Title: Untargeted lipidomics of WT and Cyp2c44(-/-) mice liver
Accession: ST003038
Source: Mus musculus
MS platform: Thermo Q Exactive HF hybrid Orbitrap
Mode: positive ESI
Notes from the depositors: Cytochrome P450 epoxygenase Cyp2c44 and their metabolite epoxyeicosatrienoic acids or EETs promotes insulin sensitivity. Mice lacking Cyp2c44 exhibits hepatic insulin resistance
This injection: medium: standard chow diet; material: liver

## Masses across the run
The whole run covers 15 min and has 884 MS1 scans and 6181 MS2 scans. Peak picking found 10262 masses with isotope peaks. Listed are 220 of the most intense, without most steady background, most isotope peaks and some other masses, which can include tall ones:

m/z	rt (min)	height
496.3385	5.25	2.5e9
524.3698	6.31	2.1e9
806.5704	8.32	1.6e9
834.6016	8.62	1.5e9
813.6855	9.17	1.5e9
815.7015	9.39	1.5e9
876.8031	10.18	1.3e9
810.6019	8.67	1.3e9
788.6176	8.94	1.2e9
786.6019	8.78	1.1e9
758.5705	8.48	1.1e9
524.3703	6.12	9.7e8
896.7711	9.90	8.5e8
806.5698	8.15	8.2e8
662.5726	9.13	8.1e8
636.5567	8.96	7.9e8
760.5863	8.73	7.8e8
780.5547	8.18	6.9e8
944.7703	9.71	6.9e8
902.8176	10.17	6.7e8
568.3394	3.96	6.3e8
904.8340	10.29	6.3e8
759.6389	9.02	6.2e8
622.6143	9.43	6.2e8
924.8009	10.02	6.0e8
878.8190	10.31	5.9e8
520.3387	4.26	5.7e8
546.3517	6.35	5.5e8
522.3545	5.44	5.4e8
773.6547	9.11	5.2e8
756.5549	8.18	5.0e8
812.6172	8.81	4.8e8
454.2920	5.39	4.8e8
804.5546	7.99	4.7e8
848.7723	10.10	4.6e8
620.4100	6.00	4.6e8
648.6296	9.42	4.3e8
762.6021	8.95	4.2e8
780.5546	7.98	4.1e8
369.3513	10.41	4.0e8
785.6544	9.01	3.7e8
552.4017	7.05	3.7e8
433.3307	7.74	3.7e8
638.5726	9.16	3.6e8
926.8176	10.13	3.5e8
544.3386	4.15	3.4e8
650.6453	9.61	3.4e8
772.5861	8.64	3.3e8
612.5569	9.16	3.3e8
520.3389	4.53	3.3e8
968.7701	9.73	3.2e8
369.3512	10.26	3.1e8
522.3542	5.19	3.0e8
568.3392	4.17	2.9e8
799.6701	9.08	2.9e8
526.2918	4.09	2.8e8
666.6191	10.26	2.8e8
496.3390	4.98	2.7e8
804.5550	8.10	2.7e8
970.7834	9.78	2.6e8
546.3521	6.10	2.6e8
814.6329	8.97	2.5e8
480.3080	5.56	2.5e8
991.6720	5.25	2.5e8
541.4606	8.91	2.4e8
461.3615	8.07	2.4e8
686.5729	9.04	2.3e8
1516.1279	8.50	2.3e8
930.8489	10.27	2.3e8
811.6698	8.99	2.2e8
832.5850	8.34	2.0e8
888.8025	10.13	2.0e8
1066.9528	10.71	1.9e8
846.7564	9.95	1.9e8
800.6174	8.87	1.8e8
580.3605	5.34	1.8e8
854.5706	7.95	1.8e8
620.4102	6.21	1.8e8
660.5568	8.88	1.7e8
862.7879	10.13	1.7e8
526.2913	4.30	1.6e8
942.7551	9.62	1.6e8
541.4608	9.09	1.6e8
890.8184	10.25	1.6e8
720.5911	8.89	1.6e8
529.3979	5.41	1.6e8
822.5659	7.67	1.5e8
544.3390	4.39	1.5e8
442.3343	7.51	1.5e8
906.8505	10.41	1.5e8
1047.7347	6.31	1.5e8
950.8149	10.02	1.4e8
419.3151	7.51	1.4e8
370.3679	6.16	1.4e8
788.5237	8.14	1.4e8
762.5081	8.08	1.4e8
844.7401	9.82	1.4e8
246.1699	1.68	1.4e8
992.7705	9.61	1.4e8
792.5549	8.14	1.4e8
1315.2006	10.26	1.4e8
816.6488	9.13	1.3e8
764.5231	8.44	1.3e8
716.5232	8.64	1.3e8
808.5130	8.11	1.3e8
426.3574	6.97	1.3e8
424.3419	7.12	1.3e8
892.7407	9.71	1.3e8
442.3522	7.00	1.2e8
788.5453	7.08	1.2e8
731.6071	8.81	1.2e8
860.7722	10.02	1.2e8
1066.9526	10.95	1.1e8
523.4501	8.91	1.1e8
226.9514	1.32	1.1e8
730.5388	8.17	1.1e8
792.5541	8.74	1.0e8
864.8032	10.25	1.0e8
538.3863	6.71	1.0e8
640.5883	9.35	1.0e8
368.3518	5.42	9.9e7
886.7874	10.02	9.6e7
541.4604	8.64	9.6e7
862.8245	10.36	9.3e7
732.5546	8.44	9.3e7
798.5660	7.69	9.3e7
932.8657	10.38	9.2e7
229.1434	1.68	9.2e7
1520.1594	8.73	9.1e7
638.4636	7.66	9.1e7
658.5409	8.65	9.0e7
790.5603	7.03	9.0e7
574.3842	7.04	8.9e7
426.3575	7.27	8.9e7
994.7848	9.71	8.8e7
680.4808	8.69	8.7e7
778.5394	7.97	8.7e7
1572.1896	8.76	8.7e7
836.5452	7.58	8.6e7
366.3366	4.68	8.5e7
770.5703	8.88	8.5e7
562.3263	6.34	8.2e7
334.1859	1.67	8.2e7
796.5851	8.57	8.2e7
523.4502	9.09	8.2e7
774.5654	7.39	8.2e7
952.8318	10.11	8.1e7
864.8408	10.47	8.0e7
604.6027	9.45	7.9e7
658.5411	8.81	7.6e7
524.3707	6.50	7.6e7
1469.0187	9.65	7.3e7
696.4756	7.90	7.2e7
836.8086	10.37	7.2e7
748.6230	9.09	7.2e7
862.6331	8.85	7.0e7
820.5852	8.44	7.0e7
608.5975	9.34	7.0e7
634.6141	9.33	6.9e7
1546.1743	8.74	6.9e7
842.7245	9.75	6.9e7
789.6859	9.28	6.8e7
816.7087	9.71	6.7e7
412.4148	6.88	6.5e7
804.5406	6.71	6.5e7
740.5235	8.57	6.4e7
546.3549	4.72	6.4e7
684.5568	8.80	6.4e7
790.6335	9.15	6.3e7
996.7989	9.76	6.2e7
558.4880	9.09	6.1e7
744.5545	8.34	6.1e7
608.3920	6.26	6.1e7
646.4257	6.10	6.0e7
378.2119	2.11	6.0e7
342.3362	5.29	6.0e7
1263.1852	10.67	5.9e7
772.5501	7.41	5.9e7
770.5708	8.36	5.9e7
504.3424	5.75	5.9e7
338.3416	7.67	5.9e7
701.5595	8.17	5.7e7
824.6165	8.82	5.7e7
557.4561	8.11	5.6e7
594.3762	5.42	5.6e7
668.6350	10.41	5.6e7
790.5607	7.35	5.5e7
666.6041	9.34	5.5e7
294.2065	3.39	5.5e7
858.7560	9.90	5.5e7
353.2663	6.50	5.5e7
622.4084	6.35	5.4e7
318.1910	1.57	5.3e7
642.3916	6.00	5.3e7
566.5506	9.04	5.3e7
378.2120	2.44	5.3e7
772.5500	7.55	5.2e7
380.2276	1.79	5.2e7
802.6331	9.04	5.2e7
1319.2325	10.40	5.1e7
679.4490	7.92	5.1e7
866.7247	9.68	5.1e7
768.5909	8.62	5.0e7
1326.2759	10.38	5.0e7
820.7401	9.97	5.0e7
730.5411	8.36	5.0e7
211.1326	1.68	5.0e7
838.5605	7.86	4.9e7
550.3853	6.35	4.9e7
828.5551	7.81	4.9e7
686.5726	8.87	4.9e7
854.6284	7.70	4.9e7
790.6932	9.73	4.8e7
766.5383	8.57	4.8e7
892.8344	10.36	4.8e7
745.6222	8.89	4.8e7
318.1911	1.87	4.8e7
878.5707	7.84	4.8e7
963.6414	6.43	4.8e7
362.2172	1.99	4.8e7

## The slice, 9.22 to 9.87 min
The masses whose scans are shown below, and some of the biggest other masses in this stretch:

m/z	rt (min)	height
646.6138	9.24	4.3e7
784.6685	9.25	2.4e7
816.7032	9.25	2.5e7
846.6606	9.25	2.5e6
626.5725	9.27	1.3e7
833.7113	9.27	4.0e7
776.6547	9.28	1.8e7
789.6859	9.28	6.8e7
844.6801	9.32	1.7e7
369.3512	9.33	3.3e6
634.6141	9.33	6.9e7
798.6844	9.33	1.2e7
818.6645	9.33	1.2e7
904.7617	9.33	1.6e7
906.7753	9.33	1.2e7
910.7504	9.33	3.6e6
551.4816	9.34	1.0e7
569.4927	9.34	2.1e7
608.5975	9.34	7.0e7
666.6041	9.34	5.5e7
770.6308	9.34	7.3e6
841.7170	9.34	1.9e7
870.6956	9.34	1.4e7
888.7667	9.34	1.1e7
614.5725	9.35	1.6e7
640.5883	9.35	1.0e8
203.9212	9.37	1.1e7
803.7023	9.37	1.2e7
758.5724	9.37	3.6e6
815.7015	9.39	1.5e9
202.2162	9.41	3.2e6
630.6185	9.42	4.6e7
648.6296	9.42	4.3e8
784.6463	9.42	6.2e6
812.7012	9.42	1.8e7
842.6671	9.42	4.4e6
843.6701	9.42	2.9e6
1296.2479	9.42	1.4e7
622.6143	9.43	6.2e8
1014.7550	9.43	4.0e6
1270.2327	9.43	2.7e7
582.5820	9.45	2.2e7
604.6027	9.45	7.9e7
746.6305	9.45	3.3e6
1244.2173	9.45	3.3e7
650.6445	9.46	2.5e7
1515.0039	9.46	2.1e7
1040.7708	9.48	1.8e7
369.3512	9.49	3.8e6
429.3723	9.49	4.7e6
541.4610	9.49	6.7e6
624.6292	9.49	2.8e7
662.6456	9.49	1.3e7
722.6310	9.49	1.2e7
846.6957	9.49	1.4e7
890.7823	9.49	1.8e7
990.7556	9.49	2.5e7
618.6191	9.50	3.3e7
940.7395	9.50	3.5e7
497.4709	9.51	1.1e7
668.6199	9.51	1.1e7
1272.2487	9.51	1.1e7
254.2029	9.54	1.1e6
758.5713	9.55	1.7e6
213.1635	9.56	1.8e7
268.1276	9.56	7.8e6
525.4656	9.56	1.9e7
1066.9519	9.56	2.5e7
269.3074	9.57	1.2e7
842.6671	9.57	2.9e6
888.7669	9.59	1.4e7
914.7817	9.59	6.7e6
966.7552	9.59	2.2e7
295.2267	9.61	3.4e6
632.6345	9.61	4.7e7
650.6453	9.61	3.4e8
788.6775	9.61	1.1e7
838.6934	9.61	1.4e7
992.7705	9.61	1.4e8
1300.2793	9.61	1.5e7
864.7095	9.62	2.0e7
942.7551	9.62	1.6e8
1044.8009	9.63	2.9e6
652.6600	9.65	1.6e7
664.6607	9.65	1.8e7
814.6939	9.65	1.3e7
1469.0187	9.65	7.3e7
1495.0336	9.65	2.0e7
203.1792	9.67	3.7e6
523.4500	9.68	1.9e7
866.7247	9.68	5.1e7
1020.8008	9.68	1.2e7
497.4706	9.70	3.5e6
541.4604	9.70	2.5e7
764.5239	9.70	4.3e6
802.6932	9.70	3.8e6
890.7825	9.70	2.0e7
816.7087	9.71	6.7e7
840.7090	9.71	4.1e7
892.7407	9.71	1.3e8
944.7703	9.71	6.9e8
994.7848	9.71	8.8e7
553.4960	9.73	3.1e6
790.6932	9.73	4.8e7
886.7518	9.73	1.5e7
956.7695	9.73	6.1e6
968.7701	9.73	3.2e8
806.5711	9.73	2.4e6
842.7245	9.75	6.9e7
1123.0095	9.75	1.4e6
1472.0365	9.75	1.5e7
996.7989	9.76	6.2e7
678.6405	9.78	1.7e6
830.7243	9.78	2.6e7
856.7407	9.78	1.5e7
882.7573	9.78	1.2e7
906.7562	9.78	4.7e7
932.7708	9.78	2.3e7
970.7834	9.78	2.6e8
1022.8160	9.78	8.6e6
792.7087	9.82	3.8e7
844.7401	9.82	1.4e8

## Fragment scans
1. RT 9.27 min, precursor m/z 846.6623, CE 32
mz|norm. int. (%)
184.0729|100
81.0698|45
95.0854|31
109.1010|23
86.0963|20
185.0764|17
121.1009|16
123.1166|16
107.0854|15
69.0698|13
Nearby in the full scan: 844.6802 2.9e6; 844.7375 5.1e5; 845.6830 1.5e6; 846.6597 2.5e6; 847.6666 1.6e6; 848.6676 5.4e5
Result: Fragments with one fitting formula: 109.1010 C8H13+, 107.0854 C8H11+, 95.0854 C7H11+, 86.0963 C5H12N+, 81.0698 C6H9+. No confident formula. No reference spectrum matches.

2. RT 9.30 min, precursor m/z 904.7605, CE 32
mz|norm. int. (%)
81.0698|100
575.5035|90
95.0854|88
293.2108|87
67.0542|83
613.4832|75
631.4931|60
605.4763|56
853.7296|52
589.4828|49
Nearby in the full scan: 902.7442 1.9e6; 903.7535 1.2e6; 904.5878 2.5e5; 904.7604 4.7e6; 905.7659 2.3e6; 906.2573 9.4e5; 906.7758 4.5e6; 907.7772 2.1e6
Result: Best ion formula, uncertain: C55H102NO8+.

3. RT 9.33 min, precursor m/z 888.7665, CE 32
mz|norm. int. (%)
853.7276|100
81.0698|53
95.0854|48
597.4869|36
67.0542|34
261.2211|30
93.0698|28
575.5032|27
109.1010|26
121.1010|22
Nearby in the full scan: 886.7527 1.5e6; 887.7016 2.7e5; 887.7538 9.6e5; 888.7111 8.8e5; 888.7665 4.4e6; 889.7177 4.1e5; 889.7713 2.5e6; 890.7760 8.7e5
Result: Losses from the precursor: H2O + NH3 to 853.7276. Best ion formula, uncertain: C55H102NO7+.

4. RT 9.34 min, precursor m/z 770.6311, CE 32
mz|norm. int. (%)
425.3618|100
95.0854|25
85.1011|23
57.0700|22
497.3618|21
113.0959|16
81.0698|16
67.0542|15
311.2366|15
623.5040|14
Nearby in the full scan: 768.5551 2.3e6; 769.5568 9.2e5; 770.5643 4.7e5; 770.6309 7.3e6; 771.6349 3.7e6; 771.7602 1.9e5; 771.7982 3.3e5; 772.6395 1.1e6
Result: Lipid: TG 45:6 (C48H80O6, [M+NH4]+). Only the total of carbons and double bonds is known.

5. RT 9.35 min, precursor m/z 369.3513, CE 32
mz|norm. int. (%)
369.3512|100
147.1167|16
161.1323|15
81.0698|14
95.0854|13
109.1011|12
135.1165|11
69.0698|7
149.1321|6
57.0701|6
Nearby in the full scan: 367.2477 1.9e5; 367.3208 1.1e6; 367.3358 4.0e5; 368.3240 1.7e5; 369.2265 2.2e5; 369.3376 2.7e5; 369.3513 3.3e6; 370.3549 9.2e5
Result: The ion is C27H45+. May be an in-source fragment.

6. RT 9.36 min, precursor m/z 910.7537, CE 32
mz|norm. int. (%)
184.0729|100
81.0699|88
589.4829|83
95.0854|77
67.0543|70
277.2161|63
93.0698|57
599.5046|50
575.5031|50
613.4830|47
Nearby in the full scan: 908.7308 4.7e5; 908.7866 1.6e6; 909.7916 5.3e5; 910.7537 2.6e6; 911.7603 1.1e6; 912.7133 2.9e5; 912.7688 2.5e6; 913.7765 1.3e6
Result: Fragments with one fitting formula: 95.0854 C7H11+, 93.0698 C7H9+, 81.0699 C6H9+, 67.0543 C5H7+. No confident formula. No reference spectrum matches.

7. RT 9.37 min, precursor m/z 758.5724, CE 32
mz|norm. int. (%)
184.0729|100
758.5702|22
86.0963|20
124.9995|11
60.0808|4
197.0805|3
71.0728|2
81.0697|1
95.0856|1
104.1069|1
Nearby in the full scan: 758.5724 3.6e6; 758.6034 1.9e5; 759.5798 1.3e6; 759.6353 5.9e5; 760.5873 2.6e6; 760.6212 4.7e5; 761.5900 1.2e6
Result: Level 3: PC 34:2 | C42H80NO8P | [M+H]+. Sum composition; the individual chains are not resolved.

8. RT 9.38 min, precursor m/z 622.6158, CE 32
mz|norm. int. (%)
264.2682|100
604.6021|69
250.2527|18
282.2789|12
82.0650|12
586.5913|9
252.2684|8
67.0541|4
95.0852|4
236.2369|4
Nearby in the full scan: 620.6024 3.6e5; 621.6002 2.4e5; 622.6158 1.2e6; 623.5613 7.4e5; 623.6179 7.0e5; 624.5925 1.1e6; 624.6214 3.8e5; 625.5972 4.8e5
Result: Level 3: Cer 18:1;O2/22:0 | C40H79NO3 | [M+H]+. Double-bond positions are not determined.

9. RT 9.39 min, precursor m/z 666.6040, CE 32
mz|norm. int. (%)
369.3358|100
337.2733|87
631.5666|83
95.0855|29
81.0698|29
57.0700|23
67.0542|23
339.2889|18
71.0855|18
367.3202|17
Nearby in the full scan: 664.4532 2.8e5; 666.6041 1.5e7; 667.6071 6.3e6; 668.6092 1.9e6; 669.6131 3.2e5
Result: Fragments are those of a diacylglycerol. Mass fits DG 18:2_20:0, C41H76O5, as [M+NH4]+.

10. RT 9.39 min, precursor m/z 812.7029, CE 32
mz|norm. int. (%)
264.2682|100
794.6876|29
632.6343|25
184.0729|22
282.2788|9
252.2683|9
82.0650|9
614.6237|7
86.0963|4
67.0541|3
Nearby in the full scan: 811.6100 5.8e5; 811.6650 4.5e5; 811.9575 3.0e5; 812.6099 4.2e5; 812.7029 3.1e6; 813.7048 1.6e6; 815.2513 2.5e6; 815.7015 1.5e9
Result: Likely formula C48H93NO8 ([M+H]+, ion C48H94NO8+). Likely class: Sphingolipids.

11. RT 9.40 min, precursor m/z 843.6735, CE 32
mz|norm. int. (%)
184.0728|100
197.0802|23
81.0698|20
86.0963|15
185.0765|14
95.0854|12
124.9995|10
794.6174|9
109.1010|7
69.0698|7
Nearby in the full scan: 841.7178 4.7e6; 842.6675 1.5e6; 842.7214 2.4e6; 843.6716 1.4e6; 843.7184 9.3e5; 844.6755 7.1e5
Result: Fragments with one fitting formula: 109.1010 C8H13+, 95.0854 C7H11+, 86.0963 C5H12N+, 81.0698 C6H9+, 69.0698 C5H9+. No confident formula. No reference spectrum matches.

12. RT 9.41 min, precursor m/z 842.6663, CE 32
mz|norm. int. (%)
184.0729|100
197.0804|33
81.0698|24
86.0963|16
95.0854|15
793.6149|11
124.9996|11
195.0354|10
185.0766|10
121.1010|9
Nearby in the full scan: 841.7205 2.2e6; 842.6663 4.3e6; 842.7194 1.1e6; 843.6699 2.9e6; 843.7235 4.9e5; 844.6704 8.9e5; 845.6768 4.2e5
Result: Fragments are those of a phosphatidylcholine. Mass fits PC 40:2, C48H92NO8P, as [M+H]+.

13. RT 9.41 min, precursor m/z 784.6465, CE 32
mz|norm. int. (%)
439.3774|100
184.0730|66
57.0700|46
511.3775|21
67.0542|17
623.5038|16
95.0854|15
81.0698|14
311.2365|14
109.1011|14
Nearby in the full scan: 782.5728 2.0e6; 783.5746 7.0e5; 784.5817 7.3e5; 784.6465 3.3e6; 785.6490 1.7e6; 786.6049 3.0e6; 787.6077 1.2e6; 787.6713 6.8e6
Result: Precursor ion composition C49H86NO6+; no structure assigned.

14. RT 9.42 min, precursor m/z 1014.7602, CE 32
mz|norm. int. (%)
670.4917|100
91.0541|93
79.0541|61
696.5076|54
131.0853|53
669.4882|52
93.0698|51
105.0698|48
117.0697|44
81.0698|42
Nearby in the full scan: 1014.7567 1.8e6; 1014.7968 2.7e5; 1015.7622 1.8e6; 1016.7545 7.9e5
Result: Best ion formula, uncertain: C67H100NO6+.

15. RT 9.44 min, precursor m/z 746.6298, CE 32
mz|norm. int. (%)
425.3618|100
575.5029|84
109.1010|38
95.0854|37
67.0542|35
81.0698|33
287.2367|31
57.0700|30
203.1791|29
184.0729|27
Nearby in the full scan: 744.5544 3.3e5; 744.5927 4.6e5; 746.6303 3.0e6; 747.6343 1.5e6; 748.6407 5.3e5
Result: Lipid: TG 43:4 (C46H80O6, [M+NH4]+). Only the total of carbons and double bonds is known.

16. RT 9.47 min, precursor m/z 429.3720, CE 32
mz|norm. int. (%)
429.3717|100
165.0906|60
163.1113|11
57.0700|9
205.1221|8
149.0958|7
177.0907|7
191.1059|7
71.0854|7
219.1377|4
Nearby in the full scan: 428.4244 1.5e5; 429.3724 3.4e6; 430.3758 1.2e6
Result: The ion is C29H49O2+. Likely class: Prenol lipids.
Structure candidates, most likely first: Cc1c(C)c2c(c(C)c1O)C=CC(C)(CCCC(C)CCCC(C)CCCC(C)C)O2 as [M+H]+: 12%; Tocopherylquinone, CC1=C(C)C(=O)C(CCC(C)(O)CCCC(C)CCCC(C)CCCC(C)C)=C(C)C1=O as [M+H-H2O]+: 9%; Cc1c(C)c2c(c(C)c1O)CCC(C)(CCCC(C)CCCC(C)CCCC(C)(C)O)O2 as [M+H-H2O]+: 4%; 13-hydroxy-alpha-tocopherol, Cc1c(C)c2c(c(C)c1O)CCC(C)(CCCC(C)CCCC(C)CCCC(C)CO)O2 as [M+H-H2O]+: 3%; none of these: 72%

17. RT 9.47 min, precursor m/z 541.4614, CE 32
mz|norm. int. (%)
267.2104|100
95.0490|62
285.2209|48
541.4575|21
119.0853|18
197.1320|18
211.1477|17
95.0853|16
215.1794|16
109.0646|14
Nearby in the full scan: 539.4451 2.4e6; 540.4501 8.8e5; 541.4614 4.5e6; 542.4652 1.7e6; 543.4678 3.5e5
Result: The ion is C36H61O3+.

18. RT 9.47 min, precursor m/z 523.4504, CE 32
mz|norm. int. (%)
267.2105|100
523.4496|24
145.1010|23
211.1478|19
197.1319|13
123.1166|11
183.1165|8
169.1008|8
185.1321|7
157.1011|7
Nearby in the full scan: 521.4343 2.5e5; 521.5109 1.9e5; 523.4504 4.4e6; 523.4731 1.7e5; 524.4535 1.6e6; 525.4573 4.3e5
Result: The ion is C36H59O2+.
Structure candidates, most likely first: CCCCCCCCCCCCCCCC(=O)OCC=C(C)C=CC=C(C)C#CC1=C(C)CCCC1(C)C as [M+H]+ (in silico): 7%; CCCCCCCCCCCCCCCC(=O)OCC=C(C)C(O)C#CC(C)=CCC1=C(C)CCCC1(C)C as [M+H-H2O]+: 3%; none of these: 90%

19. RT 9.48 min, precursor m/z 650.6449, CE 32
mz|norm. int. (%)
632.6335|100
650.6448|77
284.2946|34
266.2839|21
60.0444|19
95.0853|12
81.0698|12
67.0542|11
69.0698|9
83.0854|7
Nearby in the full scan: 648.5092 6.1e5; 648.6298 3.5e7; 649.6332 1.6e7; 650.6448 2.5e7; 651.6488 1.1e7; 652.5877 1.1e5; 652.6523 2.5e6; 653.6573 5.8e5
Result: The ion is C42H84NO3+. Likely class: Sphingolipids.

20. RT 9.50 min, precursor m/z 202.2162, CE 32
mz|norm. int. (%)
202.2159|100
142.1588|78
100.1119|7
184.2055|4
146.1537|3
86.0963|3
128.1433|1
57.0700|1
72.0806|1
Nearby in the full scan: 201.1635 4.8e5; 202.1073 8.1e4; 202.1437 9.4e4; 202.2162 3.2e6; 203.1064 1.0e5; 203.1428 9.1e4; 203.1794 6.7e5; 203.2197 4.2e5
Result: Likely formula C12H27NO ([M+H]+, ion C12H28NO+).
Structure candidates for C12H27NO [M+H]+, most likely first: 4-(dibutylamino)butan-2-ol, CCCCN(CCCC)CCC(C)O (in silico): 16%; none of these: 84%

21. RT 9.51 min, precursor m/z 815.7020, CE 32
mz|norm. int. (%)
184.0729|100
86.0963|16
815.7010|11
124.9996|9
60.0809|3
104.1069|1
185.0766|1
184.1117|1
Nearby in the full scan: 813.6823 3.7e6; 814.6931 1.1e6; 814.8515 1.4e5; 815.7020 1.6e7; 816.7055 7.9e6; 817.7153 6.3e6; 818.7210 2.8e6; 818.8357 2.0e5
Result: Level 3: SM 42:1;O2 | C47H95N2O6P | [M+H]+. Sum composition; the individual chains are not resolved.

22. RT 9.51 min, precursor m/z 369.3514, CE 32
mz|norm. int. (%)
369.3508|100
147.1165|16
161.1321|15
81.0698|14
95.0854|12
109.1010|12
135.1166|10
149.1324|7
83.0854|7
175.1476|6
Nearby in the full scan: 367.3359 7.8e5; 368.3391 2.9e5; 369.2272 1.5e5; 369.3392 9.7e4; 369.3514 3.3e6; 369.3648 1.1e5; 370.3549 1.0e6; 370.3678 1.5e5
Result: The ion is C27H45+. Likely class: Steroids and steroid derivatives.

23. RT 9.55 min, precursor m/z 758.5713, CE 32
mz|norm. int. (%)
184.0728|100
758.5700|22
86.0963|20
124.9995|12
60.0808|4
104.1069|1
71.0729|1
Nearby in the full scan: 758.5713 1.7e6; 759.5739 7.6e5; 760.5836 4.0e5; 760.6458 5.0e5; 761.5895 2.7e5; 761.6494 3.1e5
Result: Lipid: PC 34:2 (C42H80NO8P, [M+H]+). Sum composition; the individual chains are not resolved.

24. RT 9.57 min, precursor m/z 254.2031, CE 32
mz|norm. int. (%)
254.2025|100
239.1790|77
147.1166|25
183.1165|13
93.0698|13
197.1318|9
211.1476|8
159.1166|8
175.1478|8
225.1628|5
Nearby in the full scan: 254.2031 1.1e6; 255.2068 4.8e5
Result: No confident formula. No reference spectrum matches.

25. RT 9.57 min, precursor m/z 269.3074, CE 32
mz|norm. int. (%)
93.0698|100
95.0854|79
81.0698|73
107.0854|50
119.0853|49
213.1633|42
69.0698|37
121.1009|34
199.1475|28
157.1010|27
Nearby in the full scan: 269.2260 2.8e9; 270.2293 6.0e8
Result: Fragments with one fitting formula: 69.0698 C5H9+. No confident formula. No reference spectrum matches. The spectrum may be mixed.

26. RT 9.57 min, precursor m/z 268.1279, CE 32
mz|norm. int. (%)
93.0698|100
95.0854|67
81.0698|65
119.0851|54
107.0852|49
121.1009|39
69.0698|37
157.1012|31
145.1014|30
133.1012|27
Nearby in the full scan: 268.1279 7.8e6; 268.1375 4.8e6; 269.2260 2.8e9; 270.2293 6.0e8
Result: Fragments with one fitting formula: 107.0852 C8H11+, 95.0854 C7H11+, 93.0698 C7H9+, 81.0698 C6H9+, 69.0698 C5H9+. No confident formula. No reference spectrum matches.

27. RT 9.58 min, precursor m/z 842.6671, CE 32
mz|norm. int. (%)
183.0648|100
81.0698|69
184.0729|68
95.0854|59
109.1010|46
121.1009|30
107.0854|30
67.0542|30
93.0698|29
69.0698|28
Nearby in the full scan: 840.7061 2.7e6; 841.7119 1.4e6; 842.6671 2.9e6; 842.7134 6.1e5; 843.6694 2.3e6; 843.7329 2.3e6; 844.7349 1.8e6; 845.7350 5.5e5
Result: phosphatidylcholine; PC 40:2; C48H92NO8P; [M+H]+. Sum composition; the individual chains are not resolved.

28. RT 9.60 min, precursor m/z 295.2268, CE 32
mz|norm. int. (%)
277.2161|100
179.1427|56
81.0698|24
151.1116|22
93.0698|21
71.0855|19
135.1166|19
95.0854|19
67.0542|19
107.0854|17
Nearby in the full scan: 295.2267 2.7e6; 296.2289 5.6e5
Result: The ion is C18H31O3+.

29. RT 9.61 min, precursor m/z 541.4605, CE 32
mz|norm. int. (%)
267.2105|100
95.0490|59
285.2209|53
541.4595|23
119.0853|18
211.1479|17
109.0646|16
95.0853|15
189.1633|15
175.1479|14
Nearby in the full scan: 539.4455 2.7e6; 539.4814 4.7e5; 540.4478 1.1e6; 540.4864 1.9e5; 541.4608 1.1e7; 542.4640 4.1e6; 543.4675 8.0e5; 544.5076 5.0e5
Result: The ion is C36H61O3+.
Structure candidates for C36H60O3 [M+H]+, most likely first: CCCCCCCCCCCCCCCC(=O)OCC=C(C)C=CC=C(C)C=CC12OC1(C)CCCC2(C)C: 16%; none of these: 84%

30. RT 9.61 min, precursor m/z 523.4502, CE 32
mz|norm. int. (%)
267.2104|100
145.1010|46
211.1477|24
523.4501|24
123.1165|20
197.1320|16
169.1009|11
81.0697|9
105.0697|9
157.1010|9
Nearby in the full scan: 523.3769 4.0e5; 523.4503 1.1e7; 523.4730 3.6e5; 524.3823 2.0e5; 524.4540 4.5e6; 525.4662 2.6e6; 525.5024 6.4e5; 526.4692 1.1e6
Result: The ion is C36H59O2+.
Structure candidates, most likely first: CCCCCCCCCCCCCCCC(=O)OCC=C(C)C=CC=C(C)C#CC1=C(C)CCCC1(C)C as [M+H]+ (in silico): 7%; CCCCCCCCCCCCCCCC(=O)OCC=C(C)C(O)C#CC(C)=CCC1=C(C)CCCC1(C)C as [M+H-H2O]+: 3%; none of these: 90%

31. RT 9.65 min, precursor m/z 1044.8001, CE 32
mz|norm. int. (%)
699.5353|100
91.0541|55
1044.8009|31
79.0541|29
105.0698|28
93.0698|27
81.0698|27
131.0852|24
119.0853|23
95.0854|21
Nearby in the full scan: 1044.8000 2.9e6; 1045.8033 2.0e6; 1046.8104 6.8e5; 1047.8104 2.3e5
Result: Best ion formula, uncertain: C67H107NNaO6+. This ion alone may not settle the call.

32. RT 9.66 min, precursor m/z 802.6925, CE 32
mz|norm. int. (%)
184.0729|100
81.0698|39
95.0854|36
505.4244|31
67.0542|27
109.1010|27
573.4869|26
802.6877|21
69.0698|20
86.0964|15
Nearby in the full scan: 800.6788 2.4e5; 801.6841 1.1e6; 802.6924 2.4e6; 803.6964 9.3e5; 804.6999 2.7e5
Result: Formula only (level 4): ion C50H92NO6+; adduct uncertain.

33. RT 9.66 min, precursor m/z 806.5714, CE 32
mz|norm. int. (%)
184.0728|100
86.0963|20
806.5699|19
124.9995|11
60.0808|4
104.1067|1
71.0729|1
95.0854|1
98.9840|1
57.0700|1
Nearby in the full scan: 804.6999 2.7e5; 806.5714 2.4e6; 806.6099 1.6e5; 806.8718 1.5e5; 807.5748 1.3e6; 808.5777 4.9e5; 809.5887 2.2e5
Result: phosphatidylcholine; PC 38:6; C46H80NO8P; [M+H]+. Sum composition; the individual chains are not resolved.

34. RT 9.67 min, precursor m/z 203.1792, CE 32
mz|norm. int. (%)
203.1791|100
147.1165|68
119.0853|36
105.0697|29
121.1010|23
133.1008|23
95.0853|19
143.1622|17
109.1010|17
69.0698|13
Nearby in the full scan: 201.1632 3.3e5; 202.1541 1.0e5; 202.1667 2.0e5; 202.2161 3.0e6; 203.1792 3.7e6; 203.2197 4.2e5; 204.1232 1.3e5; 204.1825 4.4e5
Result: The ion is C15H23+.

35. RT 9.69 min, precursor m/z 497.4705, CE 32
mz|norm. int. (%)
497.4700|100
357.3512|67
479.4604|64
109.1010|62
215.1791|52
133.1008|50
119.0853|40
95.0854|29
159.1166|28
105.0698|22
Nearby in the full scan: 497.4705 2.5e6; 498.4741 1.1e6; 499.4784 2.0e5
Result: Losses from the precursor: H2O to 479.4604. Best ion formula, uncertain: C35H61O+.

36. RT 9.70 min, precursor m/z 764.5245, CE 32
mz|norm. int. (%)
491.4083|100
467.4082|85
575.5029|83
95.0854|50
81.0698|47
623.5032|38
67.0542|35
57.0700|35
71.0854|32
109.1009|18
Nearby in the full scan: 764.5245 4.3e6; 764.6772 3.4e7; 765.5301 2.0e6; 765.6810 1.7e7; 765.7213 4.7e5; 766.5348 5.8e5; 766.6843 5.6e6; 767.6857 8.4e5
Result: Losses from the precursor: C2H8NO4P to 623.5032. Fragments with one fitting formula: 95.0854 C7H11+, 81.0698 C6H9+, 71.0854 C5H11+, 67.0542 C5H7+, 57.0700 C4H9+. No confident formula. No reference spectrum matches. The spectrum may be mixed.

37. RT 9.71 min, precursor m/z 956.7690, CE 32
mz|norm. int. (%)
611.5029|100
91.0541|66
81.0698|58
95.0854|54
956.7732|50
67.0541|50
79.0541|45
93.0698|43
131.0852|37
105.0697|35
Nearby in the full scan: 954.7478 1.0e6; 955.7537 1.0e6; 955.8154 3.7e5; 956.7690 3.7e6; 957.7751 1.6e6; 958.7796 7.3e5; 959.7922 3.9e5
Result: Level 3: TG 59:11 | C62H98O6 | [M+NH4]+. Sum composition; the individual chains are not resolved.

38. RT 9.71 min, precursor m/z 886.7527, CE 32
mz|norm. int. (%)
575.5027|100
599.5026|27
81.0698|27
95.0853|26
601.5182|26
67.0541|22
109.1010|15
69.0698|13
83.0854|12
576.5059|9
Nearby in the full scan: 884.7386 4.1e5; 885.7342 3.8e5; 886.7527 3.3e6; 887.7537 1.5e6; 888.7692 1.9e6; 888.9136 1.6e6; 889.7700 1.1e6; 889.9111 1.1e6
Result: Likely formula C55H96O7 ([M+NH4]+, ion C55H100NO7+).

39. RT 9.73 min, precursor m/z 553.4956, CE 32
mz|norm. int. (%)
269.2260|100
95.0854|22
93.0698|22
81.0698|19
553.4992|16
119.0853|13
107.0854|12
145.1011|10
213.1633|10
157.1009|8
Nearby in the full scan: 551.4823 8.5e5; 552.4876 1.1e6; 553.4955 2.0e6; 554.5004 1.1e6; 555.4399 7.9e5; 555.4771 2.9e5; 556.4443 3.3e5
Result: [M+H]+ of C38H64O2; a weak lead is VAE 18:0, CCCCCCCCCCCCCCCCCC(=O)OCC=C(C)C=CC=C(C)C=CC1=C(C)CCCC1(C)C or something close to it.

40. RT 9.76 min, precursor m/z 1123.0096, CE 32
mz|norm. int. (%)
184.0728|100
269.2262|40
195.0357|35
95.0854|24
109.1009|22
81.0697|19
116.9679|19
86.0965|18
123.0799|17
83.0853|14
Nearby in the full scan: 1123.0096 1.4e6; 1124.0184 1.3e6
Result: Appears at about the same time as scan 39, and together they fit one molecule, C38H64O2, as [M+H]+ there and [2M+NH4]+ here. Going by this scan only: Fragments with one fitting formula: 109.1009 C8H13+, 95.0854 C7H11+, 86.0965 C5H12N+, 83.0853 C6H11+, 81.0697 C6H9+. No confident formula. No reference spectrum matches.

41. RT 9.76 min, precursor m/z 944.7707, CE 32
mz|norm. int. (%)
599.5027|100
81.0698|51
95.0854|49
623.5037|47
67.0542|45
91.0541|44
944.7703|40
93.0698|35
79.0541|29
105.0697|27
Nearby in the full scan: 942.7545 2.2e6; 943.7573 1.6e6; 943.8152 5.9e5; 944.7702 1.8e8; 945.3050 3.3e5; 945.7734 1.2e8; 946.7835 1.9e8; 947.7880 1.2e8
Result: triacylglycerol; TG 58:10; C61H98O6; [M+NH4]+.

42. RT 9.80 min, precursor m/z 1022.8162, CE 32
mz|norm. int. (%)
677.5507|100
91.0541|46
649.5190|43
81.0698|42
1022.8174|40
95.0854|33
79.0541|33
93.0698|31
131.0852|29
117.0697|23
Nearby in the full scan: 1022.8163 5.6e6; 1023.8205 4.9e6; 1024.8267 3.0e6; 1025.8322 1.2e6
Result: Best ion formula, uncertain: C67H108NO6+.

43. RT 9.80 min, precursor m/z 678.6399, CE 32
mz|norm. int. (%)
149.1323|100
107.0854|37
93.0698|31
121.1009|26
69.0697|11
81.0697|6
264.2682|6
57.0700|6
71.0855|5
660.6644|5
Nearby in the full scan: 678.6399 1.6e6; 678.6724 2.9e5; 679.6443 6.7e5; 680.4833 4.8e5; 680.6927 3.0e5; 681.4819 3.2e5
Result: Fragments with one fitting formula: 149.1323 C11H17+, 107.0854 C8H11+, 93.0698 C7H9+, 81.0697 C6H9+, 69.0697 C5H9+. Tentative formulas, best first: C43H84NO4+ 0.81. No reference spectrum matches.

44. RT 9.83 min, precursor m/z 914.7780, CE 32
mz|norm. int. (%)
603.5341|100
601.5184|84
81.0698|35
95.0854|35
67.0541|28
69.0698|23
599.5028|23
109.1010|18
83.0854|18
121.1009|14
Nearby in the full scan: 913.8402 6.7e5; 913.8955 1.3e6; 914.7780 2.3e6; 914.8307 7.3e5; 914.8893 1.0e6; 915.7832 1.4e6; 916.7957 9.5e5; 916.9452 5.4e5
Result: Best ion formula, uncertain: C57H104NO7+.

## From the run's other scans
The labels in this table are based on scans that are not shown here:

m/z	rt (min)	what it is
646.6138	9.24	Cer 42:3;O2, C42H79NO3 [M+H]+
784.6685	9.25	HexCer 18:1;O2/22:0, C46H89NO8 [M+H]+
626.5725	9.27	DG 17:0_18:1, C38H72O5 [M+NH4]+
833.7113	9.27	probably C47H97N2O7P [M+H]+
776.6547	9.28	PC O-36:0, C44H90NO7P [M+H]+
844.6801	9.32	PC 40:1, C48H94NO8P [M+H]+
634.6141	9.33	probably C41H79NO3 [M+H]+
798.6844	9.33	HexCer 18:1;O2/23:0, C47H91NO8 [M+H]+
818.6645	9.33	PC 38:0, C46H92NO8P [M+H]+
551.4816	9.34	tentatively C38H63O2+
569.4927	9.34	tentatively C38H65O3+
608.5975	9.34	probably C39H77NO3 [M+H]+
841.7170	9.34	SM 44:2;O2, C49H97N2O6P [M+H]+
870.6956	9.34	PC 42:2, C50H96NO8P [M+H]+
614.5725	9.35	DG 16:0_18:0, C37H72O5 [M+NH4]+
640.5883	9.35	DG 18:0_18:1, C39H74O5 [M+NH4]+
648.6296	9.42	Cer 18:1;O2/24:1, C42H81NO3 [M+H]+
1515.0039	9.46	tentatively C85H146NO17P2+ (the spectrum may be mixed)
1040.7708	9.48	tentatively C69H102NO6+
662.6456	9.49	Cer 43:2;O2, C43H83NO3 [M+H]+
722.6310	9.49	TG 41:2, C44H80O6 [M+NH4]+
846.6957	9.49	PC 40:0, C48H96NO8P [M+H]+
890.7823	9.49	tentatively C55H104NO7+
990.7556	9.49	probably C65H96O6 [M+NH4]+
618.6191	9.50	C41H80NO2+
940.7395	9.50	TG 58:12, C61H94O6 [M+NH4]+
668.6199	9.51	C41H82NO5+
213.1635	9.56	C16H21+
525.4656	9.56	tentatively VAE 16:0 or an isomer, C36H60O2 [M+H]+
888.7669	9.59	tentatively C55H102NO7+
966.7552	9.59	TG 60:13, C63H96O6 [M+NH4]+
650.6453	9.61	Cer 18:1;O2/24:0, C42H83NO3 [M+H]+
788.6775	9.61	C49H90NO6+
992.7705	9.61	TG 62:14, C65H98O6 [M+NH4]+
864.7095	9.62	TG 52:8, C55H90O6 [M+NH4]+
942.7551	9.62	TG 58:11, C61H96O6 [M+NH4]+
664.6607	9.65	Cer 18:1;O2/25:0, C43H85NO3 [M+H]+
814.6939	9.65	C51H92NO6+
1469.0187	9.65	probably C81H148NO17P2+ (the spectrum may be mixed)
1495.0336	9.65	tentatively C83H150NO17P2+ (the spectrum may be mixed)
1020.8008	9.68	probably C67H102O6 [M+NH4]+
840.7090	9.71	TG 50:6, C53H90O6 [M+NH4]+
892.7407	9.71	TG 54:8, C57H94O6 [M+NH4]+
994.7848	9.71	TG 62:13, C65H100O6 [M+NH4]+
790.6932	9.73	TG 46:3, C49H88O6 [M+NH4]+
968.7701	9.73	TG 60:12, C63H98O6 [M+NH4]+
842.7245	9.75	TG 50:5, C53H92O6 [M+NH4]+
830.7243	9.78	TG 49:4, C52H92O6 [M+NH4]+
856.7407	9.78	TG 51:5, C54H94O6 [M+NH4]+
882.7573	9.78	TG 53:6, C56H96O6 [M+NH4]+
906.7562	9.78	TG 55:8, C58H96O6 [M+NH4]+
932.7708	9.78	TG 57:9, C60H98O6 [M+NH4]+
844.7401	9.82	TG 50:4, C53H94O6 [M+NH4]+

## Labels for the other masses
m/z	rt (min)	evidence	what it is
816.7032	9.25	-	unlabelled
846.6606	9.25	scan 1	unlabelled
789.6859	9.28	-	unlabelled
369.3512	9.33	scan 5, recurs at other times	C27H45+ (perhaps background, or a peak's tail)
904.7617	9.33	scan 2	tentatively C55H102NO8+
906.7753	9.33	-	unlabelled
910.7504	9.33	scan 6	unlabelled
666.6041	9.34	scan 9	DG 18:2_20:0, C41H76O5 [M+NH4]+
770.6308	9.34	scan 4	TG 45:6, C48H80O6 [M+NH4]+
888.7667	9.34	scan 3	tentatively C55H102NO7+
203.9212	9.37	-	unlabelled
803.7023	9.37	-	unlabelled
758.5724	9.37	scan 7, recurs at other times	PC 34:2, C42H80NO8P [M+H]+ (perhaps background, or a peak's tail)
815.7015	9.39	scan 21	SM 42:1;O2, C47H95N2O6P [M+H]+
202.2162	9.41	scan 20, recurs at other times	probably C12H27NO [M+H]+ (perhaps background, or a peak's tail)
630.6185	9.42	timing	probably [M+H-H2O]+ of the molecule that gives 648.6296 (Cer 18:1;O2/24:1)
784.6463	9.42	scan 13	C49H86NO6+
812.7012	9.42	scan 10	probably C48H93NO8 [M+H]+
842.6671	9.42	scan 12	PC 40:2, C48H92NO8P [M+H]+
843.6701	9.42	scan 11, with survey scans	probably an isotope peak of 842.6671
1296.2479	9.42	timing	probably [2M+H]+ of the molecule that gives 648.6296 (Cer 18:1;O2/24:1)
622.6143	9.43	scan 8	Cer 18:1;O2/22:0, C40H79NO3 [M+H]+
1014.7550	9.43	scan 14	tentatively C67H100NO6+
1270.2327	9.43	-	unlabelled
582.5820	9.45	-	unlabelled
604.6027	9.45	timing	probably [M+H-H2O]+ of the molecule that gives 622.6143 (Cer 18:1;O2/22:0)
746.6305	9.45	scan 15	TG 43:4, C46H80O6 [M+NH4]+
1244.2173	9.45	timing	probably [2M+H]+ of the molecule that gives 622.6143 (Cer 18:1;O2/22:0)
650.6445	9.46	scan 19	C42H84NO3+
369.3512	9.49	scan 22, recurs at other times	C27H45+ (perhaps background, or a peak's tail)
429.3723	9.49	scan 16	C29H49O2+
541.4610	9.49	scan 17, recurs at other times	C36H61O3+ (perhaps background, or a peak's tail)
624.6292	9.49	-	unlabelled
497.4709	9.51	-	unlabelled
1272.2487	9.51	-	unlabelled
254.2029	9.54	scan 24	unlabelled
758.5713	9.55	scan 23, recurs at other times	PC 34:2, C42H80NO8P [M+H]+ (perhaps background, or a peak's tail)
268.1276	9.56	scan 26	unlabelled
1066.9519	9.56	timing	probably [2M+NH4]+ of the molecule that gives 525.4656 (tentatively VAE 16:0 or an isomer)
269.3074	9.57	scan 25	unlabelled
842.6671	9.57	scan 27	PC 40:2, C48H92NO8P [M+H]+
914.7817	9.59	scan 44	tentatively C57H104NO7+
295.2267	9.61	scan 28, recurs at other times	C18H31O3+ (perhaps background, or a peak's tail)
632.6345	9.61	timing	probably [M+H-H2O]+ of the molecule that gives 650.6453 (Cer 18:1;O2/24:0)
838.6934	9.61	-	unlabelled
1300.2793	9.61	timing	probably [2M+H]+ of the molecule that gives 650.6453 (Cer 18:1;O2/24:0)
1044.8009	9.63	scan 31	tentatively C67H107NNaO6+
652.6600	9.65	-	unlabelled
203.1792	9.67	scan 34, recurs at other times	C15H23+ (perhaps background, or a peak's tail)
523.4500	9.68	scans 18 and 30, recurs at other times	C36H59O2+ (perhaps background, or a peak's tail)
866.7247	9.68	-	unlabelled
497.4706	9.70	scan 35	tentatively C35H61O+
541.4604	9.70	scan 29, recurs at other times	C36H61O3+ (perhaps background, or a peak's tail)
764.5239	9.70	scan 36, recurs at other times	unlabelled (perhaps background, or a peak's tail)
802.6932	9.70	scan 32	C50H92NO6+
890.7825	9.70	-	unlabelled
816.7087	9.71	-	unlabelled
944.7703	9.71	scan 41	TG 58:10, C61H98O6 [M+NH4]+
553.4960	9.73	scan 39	tentatively VAE 18:0 or an isomer, C38H64O2 [M+H]+
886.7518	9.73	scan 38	probably C55H96O7 [M+NH4]+
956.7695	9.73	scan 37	TG 59:11, C62H98O6 [M+NH4]+
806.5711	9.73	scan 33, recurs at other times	PC 38:6, C46H80NO8P [M+H]+ (perhaps background, or a peak's tail)
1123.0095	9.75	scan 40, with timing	probably [2M+NH4]+ of the molecule that gives 553.4960 (tentatively VAE 18:0 or an isomer)
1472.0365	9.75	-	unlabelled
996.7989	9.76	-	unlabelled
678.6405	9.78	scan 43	unlabelled
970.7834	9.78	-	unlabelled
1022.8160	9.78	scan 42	tentatively C67H108NO6+
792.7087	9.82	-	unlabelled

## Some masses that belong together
- At 9.42 min, 3 masses probably come from one molecule, Cer 18:1;O2/24:1 (C42H81NO3): 648.6296 [M+H]+, 630.6185 [M+H-H2O]+ and 1296.2479 [2M+H]+.
- At 9.43 min, 3 masses probably come from one molecule, Cer 18:1;O2/22:0 (C40H79NO3): 622.6143 [M+H]+, 604.6027 [M+H-H2O]+ and 1244.2173 [2M+H]+.
- At 9.56 min, 2 masses probably come from one molecule, tentatively VAE 16:0 or an isomer (C36H60O2): 525.4656 [M+H]+ and 1066.9519 [2M+NH4]+.
- At 9.61 min, 3 masses probably come from one molecule, Cer 18:1;O2/24:0 (C42H83NO3): 650.6453 [M+H]+, 632.6345 [M+H-H2O]+ and 1300.2793 [2M+H]+.
- At 9.73 min, 2 masses probably come from one molecule, tentatively VAE 18:0 or an isomer (C38H64O2): 553.4960 [M+H]+ and 1123.0095 [2M+NH4]+.